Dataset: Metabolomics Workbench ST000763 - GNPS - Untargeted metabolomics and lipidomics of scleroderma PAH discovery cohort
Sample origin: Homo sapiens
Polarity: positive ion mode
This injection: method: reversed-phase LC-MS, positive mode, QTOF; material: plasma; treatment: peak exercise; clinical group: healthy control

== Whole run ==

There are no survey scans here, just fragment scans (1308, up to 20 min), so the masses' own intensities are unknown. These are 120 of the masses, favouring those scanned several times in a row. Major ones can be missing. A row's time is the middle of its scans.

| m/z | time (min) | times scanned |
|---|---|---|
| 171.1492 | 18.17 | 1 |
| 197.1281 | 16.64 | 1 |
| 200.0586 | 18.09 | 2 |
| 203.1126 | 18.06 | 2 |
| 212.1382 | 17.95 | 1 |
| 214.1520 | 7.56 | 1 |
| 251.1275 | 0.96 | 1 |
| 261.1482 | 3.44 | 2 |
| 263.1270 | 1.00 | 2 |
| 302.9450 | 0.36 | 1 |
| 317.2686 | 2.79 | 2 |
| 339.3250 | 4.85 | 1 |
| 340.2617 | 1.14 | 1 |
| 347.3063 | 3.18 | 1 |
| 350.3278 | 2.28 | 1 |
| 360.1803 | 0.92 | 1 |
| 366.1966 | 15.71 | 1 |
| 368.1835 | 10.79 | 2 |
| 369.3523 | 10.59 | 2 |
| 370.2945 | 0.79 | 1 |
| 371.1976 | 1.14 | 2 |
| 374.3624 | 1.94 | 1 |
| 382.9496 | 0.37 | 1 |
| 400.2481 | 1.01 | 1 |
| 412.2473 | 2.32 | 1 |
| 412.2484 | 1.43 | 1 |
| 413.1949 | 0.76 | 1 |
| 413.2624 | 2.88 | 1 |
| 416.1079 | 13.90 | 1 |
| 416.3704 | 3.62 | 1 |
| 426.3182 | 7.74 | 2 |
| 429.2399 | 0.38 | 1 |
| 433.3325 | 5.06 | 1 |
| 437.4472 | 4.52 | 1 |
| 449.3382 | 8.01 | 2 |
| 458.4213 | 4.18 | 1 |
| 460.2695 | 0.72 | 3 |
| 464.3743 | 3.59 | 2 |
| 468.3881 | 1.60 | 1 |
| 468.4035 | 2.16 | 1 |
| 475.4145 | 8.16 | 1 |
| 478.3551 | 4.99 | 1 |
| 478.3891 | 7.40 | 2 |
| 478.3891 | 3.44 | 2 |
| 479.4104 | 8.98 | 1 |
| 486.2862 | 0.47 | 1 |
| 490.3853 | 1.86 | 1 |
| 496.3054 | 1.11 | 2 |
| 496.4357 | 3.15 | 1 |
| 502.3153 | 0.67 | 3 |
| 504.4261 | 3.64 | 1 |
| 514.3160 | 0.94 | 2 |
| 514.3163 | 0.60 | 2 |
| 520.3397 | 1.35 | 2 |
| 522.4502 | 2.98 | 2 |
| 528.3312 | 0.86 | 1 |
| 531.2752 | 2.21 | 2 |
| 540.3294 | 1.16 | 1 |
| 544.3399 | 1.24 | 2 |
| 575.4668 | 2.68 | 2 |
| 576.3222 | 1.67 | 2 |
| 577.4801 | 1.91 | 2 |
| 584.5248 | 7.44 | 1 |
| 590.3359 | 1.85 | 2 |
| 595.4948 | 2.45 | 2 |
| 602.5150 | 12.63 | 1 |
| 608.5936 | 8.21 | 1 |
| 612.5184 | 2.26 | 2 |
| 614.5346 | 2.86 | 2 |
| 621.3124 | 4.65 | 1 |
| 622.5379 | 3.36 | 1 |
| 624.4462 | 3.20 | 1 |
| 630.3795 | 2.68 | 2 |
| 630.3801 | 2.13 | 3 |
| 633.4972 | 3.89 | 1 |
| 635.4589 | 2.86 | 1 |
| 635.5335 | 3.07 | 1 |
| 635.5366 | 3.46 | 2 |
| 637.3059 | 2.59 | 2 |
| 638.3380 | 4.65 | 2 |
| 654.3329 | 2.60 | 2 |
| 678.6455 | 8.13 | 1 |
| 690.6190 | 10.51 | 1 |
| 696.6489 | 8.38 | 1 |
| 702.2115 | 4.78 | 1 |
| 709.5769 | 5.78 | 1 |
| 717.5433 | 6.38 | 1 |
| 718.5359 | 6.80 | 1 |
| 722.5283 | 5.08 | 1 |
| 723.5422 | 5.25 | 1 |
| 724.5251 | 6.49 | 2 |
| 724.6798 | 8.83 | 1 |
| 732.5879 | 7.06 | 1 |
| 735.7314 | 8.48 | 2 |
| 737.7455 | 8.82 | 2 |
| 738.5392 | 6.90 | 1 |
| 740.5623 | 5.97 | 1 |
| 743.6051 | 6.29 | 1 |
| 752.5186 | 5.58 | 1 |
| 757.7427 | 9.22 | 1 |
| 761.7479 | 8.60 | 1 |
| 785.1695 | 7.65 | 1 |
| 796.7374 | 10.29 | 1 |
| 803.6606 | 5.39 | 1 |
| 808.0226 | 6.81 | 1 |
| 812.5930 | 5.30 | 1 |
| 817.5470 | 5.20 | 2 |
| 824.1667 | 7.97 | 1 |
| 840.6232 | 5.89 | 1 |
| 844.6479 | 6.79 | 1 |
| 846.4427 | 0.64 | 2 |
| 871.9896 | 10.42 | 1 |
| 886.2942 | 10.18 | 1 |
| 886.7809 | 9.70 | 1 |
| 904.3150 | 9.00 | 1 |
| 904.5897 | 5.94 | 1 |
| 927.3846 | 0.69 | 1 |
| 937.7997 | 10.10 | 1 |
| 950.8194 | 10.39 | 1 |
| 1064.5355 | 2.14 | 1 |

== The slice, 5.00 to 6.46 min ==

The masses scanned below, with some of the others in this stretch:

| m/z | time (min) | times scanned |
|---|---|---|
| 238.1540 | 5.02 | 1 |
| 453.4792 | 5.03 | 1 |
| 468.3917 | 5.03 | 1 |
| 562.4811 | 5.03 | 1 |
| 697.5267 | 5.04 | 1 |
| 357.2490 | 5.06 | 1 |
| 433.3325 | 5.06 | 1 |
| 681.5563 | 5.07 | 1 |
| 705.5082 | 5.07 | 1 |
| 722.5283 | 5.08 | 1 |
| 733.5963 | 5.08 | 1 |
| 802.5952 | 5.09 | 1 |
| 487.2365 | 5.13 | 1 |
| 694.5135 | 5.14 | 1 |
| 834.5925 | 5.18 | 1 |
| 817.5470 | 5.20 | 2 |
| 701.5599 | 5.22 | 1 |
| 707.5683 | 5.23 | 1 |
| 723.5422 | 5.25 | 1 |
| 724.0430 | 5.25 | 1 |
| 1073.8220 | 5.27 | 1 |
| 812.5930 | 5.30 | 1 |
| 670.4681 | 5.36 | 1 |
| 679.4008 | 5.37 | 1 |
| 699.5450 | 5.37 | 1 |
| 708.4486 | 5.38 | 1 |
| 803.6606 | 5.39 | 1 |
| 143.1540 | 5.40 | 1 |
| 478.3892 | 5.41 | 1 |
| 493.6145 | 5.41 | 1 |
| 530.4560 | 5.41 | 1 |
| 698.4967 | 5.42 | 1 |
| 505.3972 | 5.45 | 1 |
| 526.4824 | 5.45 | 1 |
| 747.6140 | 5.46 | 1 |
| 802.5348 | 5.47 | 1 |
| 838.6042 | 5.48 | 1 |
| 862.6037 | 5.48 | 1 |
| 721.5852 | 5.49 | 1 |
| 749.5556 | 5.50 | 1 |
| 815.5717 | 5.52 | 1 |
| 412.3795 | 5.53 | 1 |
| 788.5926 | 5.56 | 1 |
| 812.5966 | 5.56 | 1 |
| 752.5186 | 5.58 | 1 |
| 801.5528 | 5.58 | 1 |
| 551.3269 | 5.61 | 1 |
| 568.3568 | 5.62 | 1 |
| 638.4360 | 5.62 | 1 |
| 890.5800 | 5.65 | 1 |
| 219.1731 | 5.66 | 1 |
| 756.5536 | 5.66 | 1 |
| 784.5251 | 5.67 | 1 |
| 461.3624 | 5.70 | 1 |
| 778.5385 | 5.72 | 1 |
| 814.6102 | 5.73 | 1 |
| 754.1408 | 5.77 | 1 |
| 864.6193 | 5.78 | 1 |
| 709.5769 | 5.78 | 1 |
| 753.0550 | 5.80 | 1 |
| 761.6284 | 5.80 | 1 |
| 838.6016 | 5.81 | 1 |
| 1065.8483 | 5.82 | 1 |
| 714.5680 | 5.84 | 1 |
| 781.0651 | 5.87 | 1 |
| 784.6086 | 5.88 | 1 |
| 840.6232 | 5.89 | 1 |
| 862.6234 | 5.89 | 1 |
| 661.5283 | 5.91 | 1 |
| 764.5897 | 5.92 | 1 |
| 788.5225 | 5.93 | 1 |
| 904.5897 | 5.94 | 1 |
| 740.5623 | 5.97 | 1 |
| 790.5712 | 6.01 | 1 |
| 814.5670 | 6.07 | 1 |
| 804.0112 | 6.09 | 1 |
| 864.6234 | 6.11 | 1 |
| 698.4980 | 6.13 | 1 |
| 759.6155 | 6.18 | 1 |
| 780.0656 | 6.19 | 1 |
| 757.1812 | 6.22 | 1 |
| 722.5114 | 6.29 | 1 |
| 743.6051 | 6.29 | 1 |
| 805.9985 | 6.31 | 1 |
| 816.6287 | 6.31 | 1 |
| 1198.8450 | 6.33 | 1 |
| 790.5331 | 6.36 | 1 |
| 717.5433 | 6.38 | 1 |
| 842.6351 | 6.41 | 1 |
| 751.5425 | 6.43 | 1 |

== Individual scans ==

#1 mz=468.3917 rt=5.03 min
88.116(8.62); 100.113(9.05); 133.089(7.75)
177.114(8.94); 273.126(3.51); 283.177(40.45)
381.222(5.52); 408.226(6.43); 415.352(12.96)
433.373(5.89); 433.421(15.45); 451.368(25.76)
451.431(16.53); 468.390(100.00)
Ion formula C24H54NO7+; adduct and structure open. A better scan would help confirm this.

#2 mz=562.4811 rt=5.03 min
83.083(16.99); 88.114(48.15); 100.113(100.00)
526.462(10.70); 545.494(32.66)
Mass differences fit 2 H2O to 526.462. Low-mass fragments fit 100.113 C6H14N+.

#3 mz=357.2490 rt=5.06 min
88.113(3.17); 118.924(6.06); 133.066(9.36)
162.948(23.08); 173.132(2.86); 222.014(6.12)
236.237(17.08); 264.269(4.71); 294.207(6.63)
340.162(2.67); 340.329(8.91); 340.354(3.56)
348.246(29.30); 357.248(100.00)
Unassigned.

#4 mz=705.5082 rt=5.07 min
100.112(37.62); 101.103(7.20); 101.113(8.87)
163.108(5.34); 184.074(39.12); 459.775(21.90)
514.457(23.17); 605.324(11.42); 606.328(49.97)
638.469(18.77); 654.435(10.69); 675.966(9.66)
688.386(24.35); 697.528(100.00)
Low-mass fragments fit 163.108 C6H15N2O3+, 100.112 C6H14N+.

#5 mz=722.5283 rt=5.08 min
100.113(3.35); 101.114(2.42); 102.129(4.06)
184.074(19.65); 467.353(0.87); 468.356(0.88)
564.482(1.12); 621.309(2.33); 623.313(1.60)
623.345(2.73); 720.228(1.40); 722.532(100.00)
C38H77NO9P+; most likely C38H76NO9P as [M+H]+. No structure assigned.
Peaks:
  722.532 C38H77NO9P+ (precursor)
  467.353 C24H52O6P+
  184.074 C5H15NO4P+
  102.129 C6H16N+
  100.113 C6H14N+

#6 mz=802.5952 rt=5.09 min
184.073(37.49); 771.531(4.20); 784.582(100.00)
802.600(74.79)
Tentative composition C44H85NO9P+. A better scan would help confirm this.

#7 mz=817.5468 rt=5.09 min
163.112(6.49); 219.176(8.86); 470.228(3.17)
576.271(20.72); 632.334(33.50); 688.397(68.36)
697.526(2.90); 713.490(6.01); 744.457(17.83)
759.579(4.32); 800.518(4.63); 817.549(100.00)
Tentative composition C48H73N4O7+. A better scan would help confirm this.
Peaks:
  817.549 C48H73N4O7+ (precursor)
  744.457 C44H62N3O7+
  697.526 C41H69N4O5+
  688.397 C40H54N3O7+
  632.334 C36H46N3O7+
  576.271 C32H38N3O7+
  470.228 C25H32N3O6+
  219.176 C15H23O+
  163.112 C11H15O+

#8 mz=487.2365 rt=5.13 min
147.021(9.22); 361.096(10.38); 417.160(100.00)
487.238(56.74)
C24H41O6P2+; most likely C24H40O6P2 as [M+H]+. No structure assigned.
Peaks:
  487.238 C24H41O6P2+ (precursor)
  417.160 C19H31O6P2+
  361.096 C15H23O6P2+
  147.021 C5H8O3P+
Ranked candidates for C24H40O6P2 [M+H]+:
  CC(C)(C)COP1OCC2(CO1)COP(Oc1ccc(C(C)(C)C)cc1C(C)(C)C)OC2 (in silico), p=0.20
  other, p=0.80

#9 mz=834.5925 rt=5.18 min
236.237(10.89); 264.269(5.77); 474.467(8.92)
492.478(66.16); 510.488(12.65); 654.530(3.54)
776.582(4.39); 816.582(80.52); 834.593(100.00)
A weak lead: Hex2Cer 32:1;O2, C44H83NO13, [M+H]+.
Peaks:
  834.593 C44H84NO13+ (precursor)
  816.582 C44H82NO12+
  654.530 C38H72NO7+
  510.488 C32H64NO3+
  492.478 C32H62NO2+
  474.467 C32H60NO+
  264.269 C18H34N+
  236.237 C16H30N+

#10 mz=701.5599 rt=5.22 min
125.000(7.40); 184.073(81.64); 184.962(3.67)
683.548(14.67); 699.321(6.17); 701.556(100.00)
[M+H]+ of SM 34:2;O2, C39H77N2O6P (rule-based lipid annotation).
Peaks:
  701.556 C39H78N2O6P+ (precursor)
  683.548 C39H76N2O5P+
  184.073 C5H15NO4P+
  125.000 C2H6O4P+

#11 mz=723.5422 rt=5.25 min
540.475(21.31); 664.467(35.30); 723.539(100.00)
Comes out with scan 10, and together they fit one molecule, C39H77N2O6P, as [M+H]+ there and [M+Na]+ here. A weak lead: SM 34:2;O2, C39H77N2O6P, [M+Na]+.
Peaks:
  723.539 C39H77N2NaO6P+ (precursor)
  664.467 C36H68NNaO6P+
  540.475 C34H63NNaO2+

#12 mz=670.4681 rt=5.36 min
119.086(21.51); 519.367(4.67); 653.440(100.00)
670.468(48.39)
C40H64NO7+; most likely C40H60O7 as [M+NH4]+. No structure assigned.
Peaks:
  670.468 C40H64NO7+ (precursor)
  653.440 C40H61O7+
  519.367 C31H51O6+
  119.086 C9H11+

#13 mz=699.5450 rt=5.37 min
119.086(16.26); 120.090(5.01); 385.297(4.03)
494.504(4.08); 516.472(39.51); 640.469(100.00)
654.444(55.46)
C37H77N2NaO6P+; most likely C37H77N2O6P as [M+Na]+. No structure assigned. A better scan would help confirm this.
Peaks:
  640.469 C34H68NNaO6P+
  119.086 C9H11+

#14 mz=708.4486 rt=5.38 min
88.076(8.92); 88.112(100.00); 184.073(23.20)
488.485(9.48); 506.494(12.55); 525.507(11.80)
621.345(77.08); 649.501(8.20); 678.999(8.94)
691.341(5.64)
Low-mass fragments fit 88.112 C5H14N+, 88.076 C4H10NO+.

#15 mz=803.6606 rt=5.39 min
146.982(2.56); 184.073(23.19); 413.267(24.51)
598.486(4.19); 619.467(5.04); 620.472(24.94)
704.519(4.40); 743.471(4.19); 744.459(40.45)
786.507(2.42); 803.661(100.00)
Tentative composition C45H92N2O7P+. A better scan would help confirm this.

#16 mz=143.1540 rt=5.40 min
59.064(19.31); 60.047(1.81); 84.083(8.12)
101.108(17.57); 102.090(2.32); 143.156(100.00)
C8H19N2+; most likely C8H18N2 as [M+H]+. No structure assigned.

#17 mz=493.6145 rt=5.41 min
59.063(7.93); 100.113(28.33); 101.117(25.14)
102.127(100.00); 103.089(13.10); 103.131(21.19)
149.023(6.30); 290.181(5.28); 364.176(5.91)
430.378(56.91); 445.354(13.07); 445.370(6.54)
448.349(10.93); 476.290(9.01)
Low-mass fragments fit 102.127 C6H16N+, 100.113 C6H14N+.

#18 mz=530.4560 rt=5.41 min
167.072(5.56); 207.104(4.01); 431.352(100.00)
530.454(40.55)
Ion formula C34H60NO3+; adduct and structure open.
Peaks:
  530.454 C34H60NO3+ (precursor)
  431.352 C28H47O3+

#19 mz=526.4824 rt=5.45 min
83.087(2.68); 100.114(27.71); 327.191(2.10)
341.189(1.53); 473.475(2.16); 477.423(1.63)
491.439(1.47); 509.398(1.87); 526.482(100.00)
Ion formula C32H64NO4+; adduct and structure open. A better scan would help confirm this.

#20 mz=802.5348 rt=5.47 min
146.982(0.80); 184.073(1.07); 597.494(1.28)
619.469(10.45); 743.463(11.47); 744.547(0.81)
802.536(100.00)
Probably PC 36:5, C44H78NO8P, as [M+Na]+.
Peaks:
  802.536 C44H78NNaO8P+ (precursor)
  743.463 C41H69NaO8P+
  146.982 C2H5NaO4P+

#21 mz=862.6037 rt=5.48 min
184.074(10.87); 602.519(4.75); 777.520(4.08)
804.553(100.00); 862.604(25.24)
Tentative composition C46H86NO13+. What was isolated is the M+2 isotope of that ion.

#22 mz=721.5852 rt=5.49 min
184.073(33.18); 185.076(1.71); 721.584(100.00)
C39H82N2O7P+; most likely C39H81N2O7P as [M+H]+. No structure assigned.
Peaks:
  721.584 C39H82N2O7P+ (precursor)
  184.073 C5H15NO4P+

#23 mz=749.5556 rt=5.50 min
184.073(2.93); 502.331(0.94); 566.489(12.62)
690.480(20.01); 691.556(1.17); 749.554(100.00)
Ion formula C41H79N2NaO6P+; adduct and structure open.

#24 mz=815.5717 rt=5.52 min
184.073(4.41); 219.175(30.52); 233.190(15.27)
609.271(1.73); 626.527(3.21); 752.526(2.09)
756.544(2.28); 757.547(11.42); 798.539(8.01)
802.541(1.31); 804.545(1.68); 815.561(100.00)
Tentative composition C49H75N4O6+.
Peaks:
  815.561 C49H75N4O6+ (precursor)
  798.539 C49H72N3O6+
  233.190 C16H25O+
  219.175 C15H23O+

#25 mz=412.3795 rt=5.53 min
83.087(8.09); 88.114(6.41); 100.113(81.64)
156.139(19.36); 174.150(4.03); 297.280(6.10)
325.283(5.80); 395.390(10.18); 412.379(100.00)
C25H50NO3+; most likely C25H49NO3 as [M+H]+. No structure assigned. A better scan would help confirm this.
Peaks:
  412.379 C25H50NO3+ (precursor)
  297.280 C19H37O2+
  156.139 C9H18NO+
  100.113 C6H14N+
Ranked candidates for C25H49NO3 [M+H]+:
  2-(octadecanoylamino)heptanoic acid, CCCCCCCCCCCCCCCCCC(=O)NC(CCCCC)C(=O)O, p=0.37
  other, p=0.63

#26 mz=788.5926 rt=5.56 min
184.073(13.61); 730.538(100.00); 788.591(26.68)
Tentative composition C42H83N3O8P+.
Peaks:
  788.591 C42H83N3O8P+ (precursor)
  730.538 C40H77NO8P+
  184.073 C5H15NO4P+
Ranked candidates for C42H82N3O8P [M+H]+:
  CCCCCCCCCCCCCCCC(=O)OCC(COP(=O)([O-])OCC[N+](C)(C)C)OC(=O)CCCCCCCCCCCCC1(CCCC)N=N1, p=0.14
  CCCCCCCCCCCCCCCCCC(=O)OCC(COP(=O)([O-])OCC[N+](C)(C)C)OC(=O)CCCCCCCCCCC1(CCCC)N=N1, p=0.05
  CCCCCCCCCCCCCCCCCC(=O)OCC(COP(=O)([O-])OCC[N+](C)(C)C)OC(=O)CCCCC1(CCCCCCCCCC)N=N1, p=0.03
  other, p=0.78

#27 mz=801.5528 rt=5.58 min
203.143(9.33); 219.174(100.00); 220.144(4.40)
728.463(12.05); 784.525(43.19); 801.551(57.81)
[M+NH4]+ of C48H69N3O6; best candidate, uncertain: Irganox 3114, CC(C)(C)c1cc(Cn2c(=O)n(Cc3cc(C(C)(C)C)c(O)c(C(C)(C)C)c3)c(=O)n(Cc3cc(C(C)(C)C)c(O)c(C(C)(C)C)c3)c2=O)cc(C(C)(C)C)c1O.
Peaks:
  801.551 C48H73N4O6+ (precursor)
  784.525 C48H70N3O6+
  728.463 C44H62N3O6+
  220.144 C12H18N3O+
  219.174 C15H23O+
  203.143 C14H19O+
Ranked candidates for C48H69N3O6 [M+NH4]+:
  Irganox 3114, CC(C)(C)c1cc(Cn2c(=O)n(Cc3cc(C(C)(C)C)c(O)c(C(C)(C)C)c3)c(=O)n(Cc3cc(C(C)(C)C)c(O)c(C(C)(C)C)c3)c2=O)cc(C(C)(C)C)c1O, p=0.66
  other, p=0.34

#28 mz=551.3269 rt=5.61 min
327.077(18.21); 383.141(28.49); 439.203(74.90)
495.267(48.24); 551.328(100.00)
[M+H]+ of C34H47O4P; best candidate, uncertain: bis(2,4-ditert-butylphenyl) phenyl phosphate, CC(C)(C)c1ccc(OP(=O)(Oc2ccccc2)Oc2ccc(C(C)(C)C)cc2C(C)(C)C)c(C(C)(C)C)c1. Class: Organic phosphoric acids and derivatives.
Peaks:
  551.328 C34H48O4P+ (precursor)
  495.267 C30H40O4P+
  439.203 C26H32O4P+
  383.141 C22H24O4P+
  327.077 C18H16O4P+
Ranked candidates for C34H47O4P [M+H]+:
  bis(2,4-ditert-butylphenyl) phenyl phosphate, CC(C)(C)c1ccc(OP(=O)(Oc2ccccc2)Oc2ccc(C(C)(C)C)cc2C(C)(C)C)c(C(C)(C)C)c1, p=0.55
  other, p=0.45

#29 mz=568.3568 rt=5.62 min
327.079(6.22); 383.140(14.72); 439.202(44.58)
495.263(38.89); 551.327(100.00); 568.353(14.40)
Elutes with scan 28, and the two masses fit one molecule, C34H47O4P, as [M+H]+ there and [M+NH4]+ here. The ion is then C34H51NO4P+.
Peaks:
  568.353 C34H51NO4P+ (precursor)
  551.327 C34H48O4P+
  439.202 C26H32O4P+
  383.140 C22H24O4P+
  327.079 C18H16O4P+
Ranked candidates for C34H47O4P [M+NH4]+:
  bis(2,4-ditert-butylphenyl) phenyl phosphate, CC(C)(C)c1ccc(OP(=O)(Oc2ccccc2)Oc2ccc(C(C)(C)C)cc2C(C)(C)C)c(C(C)(C)C)c1, p=0.22
  CC(C)(C)c1ccc(OP(=O)(Oc2ccc(C(C)(C)C)cc2)Oc2ccc(C(C)(C)C)cc2C(C)(C)C)cc1 (in silico), p=0.12
  other, p=0.66

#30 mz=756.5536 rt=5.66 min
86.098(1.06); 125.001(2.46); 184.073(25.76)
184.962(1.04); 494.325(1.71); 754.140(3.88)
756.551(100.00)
[M+H]+ of PC 34:3, C42H78NO8P (rule-based lipid annotation). Only the total of carbons and double bonds is known.
Peaks:
  756.551 C42H79NO8P+ (precursor)
  494.325 C24H49NO7P+
  184.073 C5H15NO4P+
  125.001 C2H6O4P+

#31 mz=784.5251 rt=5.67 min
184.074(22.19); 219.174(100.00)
[M+H]+ of C48H69N3O6; best candidate, uncertain: Irganox 3114, CC(C)(C)c1cc(Cn2c(=O)n(Cc3cc(C(C)(C)C)c(O)c(C(C)(C)C)c3)c(=O)n(Cc3cc(C(C)(C)C)c(O)c(C(C)(C)C)c3)c2=O)cc(C(C)(C)C)c1O. Class: Benzene and substituted derivatives.
Peaks:
  219.174 C15H23O+
Ranked candidates for C48H69N3O6 [M+H]+:
  Irganox 3114, CC(C)(C)c1cc(Cn2c(=O)n(Cc3cc(C(C)(C)C)c(O)c(C(C)(C)C)c3)c(=O)n(Cc3cc(C(C)(C)C)c(O)c(C(C)(C)C)c3)c2=O)cc(C(C)(C)C)c1O, p=0.60
  CC(C)(C)c1cc(Cn2c(=O)n(Cc3cc(C(C)(C)C)c(O)c(C(C)(C)C)c3)c(=O)n(Cc3ccc(C(C)(C)C)c(O)c3C(C)(C)C)c2=O)cc(C(C)(C)C)c1O, p=0.03
  other, p=0.37

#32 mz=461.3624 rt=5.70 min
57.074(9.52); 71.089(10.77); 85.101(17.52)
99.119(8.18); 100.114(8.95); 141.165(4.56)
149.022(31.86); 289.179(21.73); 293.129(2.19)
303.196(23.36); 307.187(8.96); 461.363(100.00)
Ion formula C29H49O4+; adduct and structure open.

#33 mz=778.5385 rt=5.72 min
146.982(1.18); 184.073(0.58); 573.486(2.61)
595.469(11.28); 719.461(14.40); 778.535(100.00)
Comes out with scan 30, and the two masses fit one molecule, C42H78NO8P, as [M+H]+ there and [M+Na]+ here. The ion is then C42H78NNaO8P+.
Peaks:
  778.535 C42H78NNaO8P+ (precursor)
  719.461 C39H69NaO8P+
  146.982 C2H5NaO4P+

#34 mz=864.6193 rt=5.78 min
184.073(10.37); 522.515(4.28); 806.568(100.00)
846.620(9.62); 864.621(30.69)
A weak lead: Hex2Cer 34:1;O2, C46H87NO13, [M+H]+. What was isolated is the M+2 isotope of that ion.

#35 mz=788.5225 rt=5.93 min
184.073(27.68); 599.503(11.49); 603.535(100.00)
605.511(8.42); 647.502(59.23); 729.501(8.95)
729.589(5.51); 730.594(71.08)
Formula only (level 4): ion C45H75NO8P+; adduct uncertain.
Peaks:
  603.535 C39H71O4+
  599.503 C39H67O4+
  184.073 C5H15NO4P+

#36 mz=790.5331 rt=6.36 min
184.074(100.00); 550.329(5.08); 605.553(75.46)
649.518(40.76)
Tentative composition C45H77NO8P+.
Peaks:
  605.553 C39H73O4+
  550.329 C30H49NO6P+
  184.074 C5H15NO4P+

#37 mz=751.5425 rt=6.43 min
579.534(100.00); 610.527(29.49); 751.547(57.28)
Tentative composition C40H80O10P+.
Peaks:
  751.547 C40H80O10P+ (precursor)
  579.534 C37H71O4+

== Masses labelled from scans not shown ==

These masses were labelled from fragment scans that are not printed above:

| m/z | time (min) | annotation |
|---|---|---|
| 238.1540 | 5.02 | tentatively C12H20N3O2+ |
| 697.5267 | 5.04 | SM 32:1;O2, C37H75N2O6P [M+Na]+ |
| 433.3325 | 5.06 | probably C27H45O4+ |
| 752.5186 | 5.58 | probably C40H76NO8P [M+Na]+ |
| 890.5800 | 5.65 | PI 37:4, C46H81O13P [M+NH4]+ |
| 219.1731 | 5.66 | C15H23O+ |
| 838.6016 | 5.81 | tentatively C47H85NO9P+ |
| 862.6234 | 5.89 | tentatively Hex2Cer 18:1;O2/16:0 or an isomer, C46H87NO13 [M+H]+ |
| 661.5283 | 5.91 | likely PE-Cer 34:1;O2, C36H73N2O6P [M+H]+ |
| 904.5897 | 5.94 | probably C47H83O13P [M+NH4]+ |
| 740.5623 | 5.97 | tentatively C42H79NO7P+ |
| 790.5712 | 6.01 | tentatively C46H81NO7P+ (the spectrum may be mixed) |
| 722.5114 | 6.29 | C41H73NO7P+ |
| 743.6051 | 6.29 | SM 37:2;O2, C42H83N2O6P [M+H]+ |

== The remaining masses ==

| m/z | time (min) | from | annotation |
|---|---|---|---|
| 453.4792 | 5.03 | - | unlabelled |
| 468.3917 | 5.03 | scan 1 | probably C24H54NO7+ |
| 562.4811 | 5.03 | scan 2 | unlabelled |
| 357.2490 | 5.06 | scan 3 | unlabelled |
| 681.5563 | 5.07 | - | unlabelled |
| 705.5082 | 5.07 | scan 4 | unlabelled |
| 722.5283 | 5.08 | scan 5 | probably C38H76NO9P [M+H]+ |
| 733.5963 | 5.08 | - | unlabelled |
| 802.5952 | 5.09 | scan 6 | tentatively C44H85NO9P+ |
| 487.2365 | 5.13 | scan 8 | probably C24H40O6P2 [M+H]+ |
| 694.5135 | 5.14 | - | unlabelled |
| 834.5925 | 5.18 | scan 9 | tentatively Hex2Cer 32:1;O2, C44H83NO13 [M+H]+ |
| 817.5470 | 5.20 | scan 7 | tentatively C48H73N4O7+ |
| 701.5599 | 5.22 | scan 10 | SM 34:2;O2, C39H77N2O6P [M+H]+ |
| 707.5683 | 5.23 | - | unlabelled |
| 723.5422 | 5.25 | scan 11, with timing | probably [M+Na]+ of the molecule that gives 701.5599 (SM 34:2;O2) |
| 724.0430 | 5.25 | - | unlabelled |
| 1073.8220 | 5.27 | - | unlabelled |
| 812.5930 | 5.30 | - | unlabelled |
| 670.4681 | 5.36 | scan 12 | probably C40H60O7 [M+NH4]+ |
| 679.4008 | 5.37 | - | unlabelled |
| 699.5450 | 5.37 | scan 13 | probably C37H77N2O6P [M+Na]+ |
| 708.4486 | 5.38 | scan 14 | unlabelled |
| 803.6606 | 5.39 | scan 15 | tentatively C45H92N2O7P+ |
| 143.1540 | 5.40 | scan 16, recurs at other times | probably C8H18N2 [M+H]+ (perhaps background, or a peak's tail) |
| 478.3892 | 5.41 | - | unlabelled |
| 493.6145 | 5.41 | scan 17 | unlabelled |
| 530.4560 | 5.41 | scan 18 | C34H60NO3+ |
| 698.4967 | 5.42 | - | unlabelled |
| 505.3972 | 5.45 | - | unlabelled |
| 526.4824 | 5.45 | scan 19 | probably C32H64NO4+ |
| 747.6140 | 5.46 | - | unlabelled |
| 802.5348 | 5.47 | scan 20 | likely PC 36:5, C44H78NO8P [M+Na]+ |
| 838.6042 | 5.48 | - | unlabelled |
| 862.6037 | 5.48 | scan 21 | perhaps an isotope peak of C46H86NO13+ |
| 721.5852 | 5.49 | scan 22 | probably C39H81N2O7P [M+H]+ |
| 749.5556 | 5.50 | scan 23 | probably C41H79N2NaO6P+ |
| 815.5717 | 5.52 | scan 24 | tentatively C49H75N4O6+ |
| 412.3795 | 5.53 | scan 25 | probably C25H49NO3 [M+H]+ |
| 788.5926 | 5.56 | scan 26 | tentatively C42H83N3O8P+ |
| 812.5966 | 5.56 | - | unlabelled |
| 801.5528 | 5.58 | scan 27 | tentatively Irganox 3114, C48H69N3O6 [M+NH4]+, usually a lab contaminant |
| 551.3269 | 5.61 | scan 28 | tentatively bis(2,4-ditert-butylphenyl) phenyl phosphate, C34H47O4P [M+H]+, usually a lab contaminant |
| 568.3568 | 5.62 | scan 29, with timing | probably [M+NH4]+ of the molecule that gives 551.3269 (tentatively bis(2,4-ditert-butylphenyl) phenyl phosphate), usually a lab contaminant |
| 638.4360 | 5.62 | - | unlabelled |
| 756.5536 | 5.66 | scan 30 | PC 34:3, C42H78NO8P [M+H]+ |
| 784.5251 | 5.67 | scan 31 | tentatively Irganox 3114, C48H69N3O6 [M+H]+, usually a lab contaminant |
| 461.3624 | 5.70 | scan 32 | probably C29H49O4+ |
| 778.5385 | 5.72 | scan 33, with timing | probably [M+Na]+ of the molecule that gives 756.5536 (PC 34:3) |
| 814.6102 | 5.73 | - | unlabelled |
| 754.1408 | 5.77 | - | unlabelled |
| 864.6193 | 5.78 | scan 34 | perhaps an isotope peak of C46H88NO13+ |
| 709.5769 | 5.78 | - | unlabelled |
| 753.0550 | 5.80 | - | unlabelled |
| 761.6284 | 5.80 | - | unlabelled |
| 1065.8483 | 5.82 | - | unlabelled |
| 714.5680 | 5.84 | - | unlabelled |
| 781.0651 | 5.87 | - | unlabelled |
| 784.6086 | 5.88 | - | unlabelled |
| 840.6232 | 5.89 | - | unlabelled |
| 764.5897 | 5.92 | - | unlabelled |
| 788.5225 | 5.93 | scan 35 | C45H75NO8P+ |
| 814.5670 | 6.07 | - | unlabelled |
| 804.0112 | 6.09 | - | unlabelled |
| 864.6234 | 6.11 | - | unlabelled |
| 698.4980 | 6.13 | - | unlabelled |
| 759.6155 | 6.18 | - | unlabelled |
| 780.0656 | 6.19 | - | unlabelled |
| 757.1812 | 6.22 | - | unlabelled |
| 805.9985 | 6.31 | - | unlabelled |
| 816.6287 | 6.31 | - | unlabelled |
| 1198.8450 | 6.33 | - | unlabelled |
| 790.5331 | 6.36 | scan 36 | tentatively C45H77NO8P+ |
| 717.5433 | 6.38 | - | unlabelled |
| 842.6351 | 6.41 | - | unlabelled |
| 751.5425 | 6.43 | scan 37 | tentatively C40H80O10P+ |

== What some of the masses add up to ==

- At 5.22 min, 2 masses probably come from one molecule, SM 34:2;O2 (C39H77N2O6P): 701.5599 [M+H]+ and 723.5422 [M+Na]+.
- At 5.61 min, 2 masses probably come from one molecule, tentatively bis(2,4-ditert-butylphenyl) phenyl phosphate (C34H47O4P), usually a lab contaminant: 551.3269 [M+H]+ and 568.3568 [M+NH4]+.
- At 5.66 min, 2 masses probably come from one molecule, PC 34:3 (C42H78NO8P): 756.5536 [M+H]+ and 778.5385 [M+Na]+.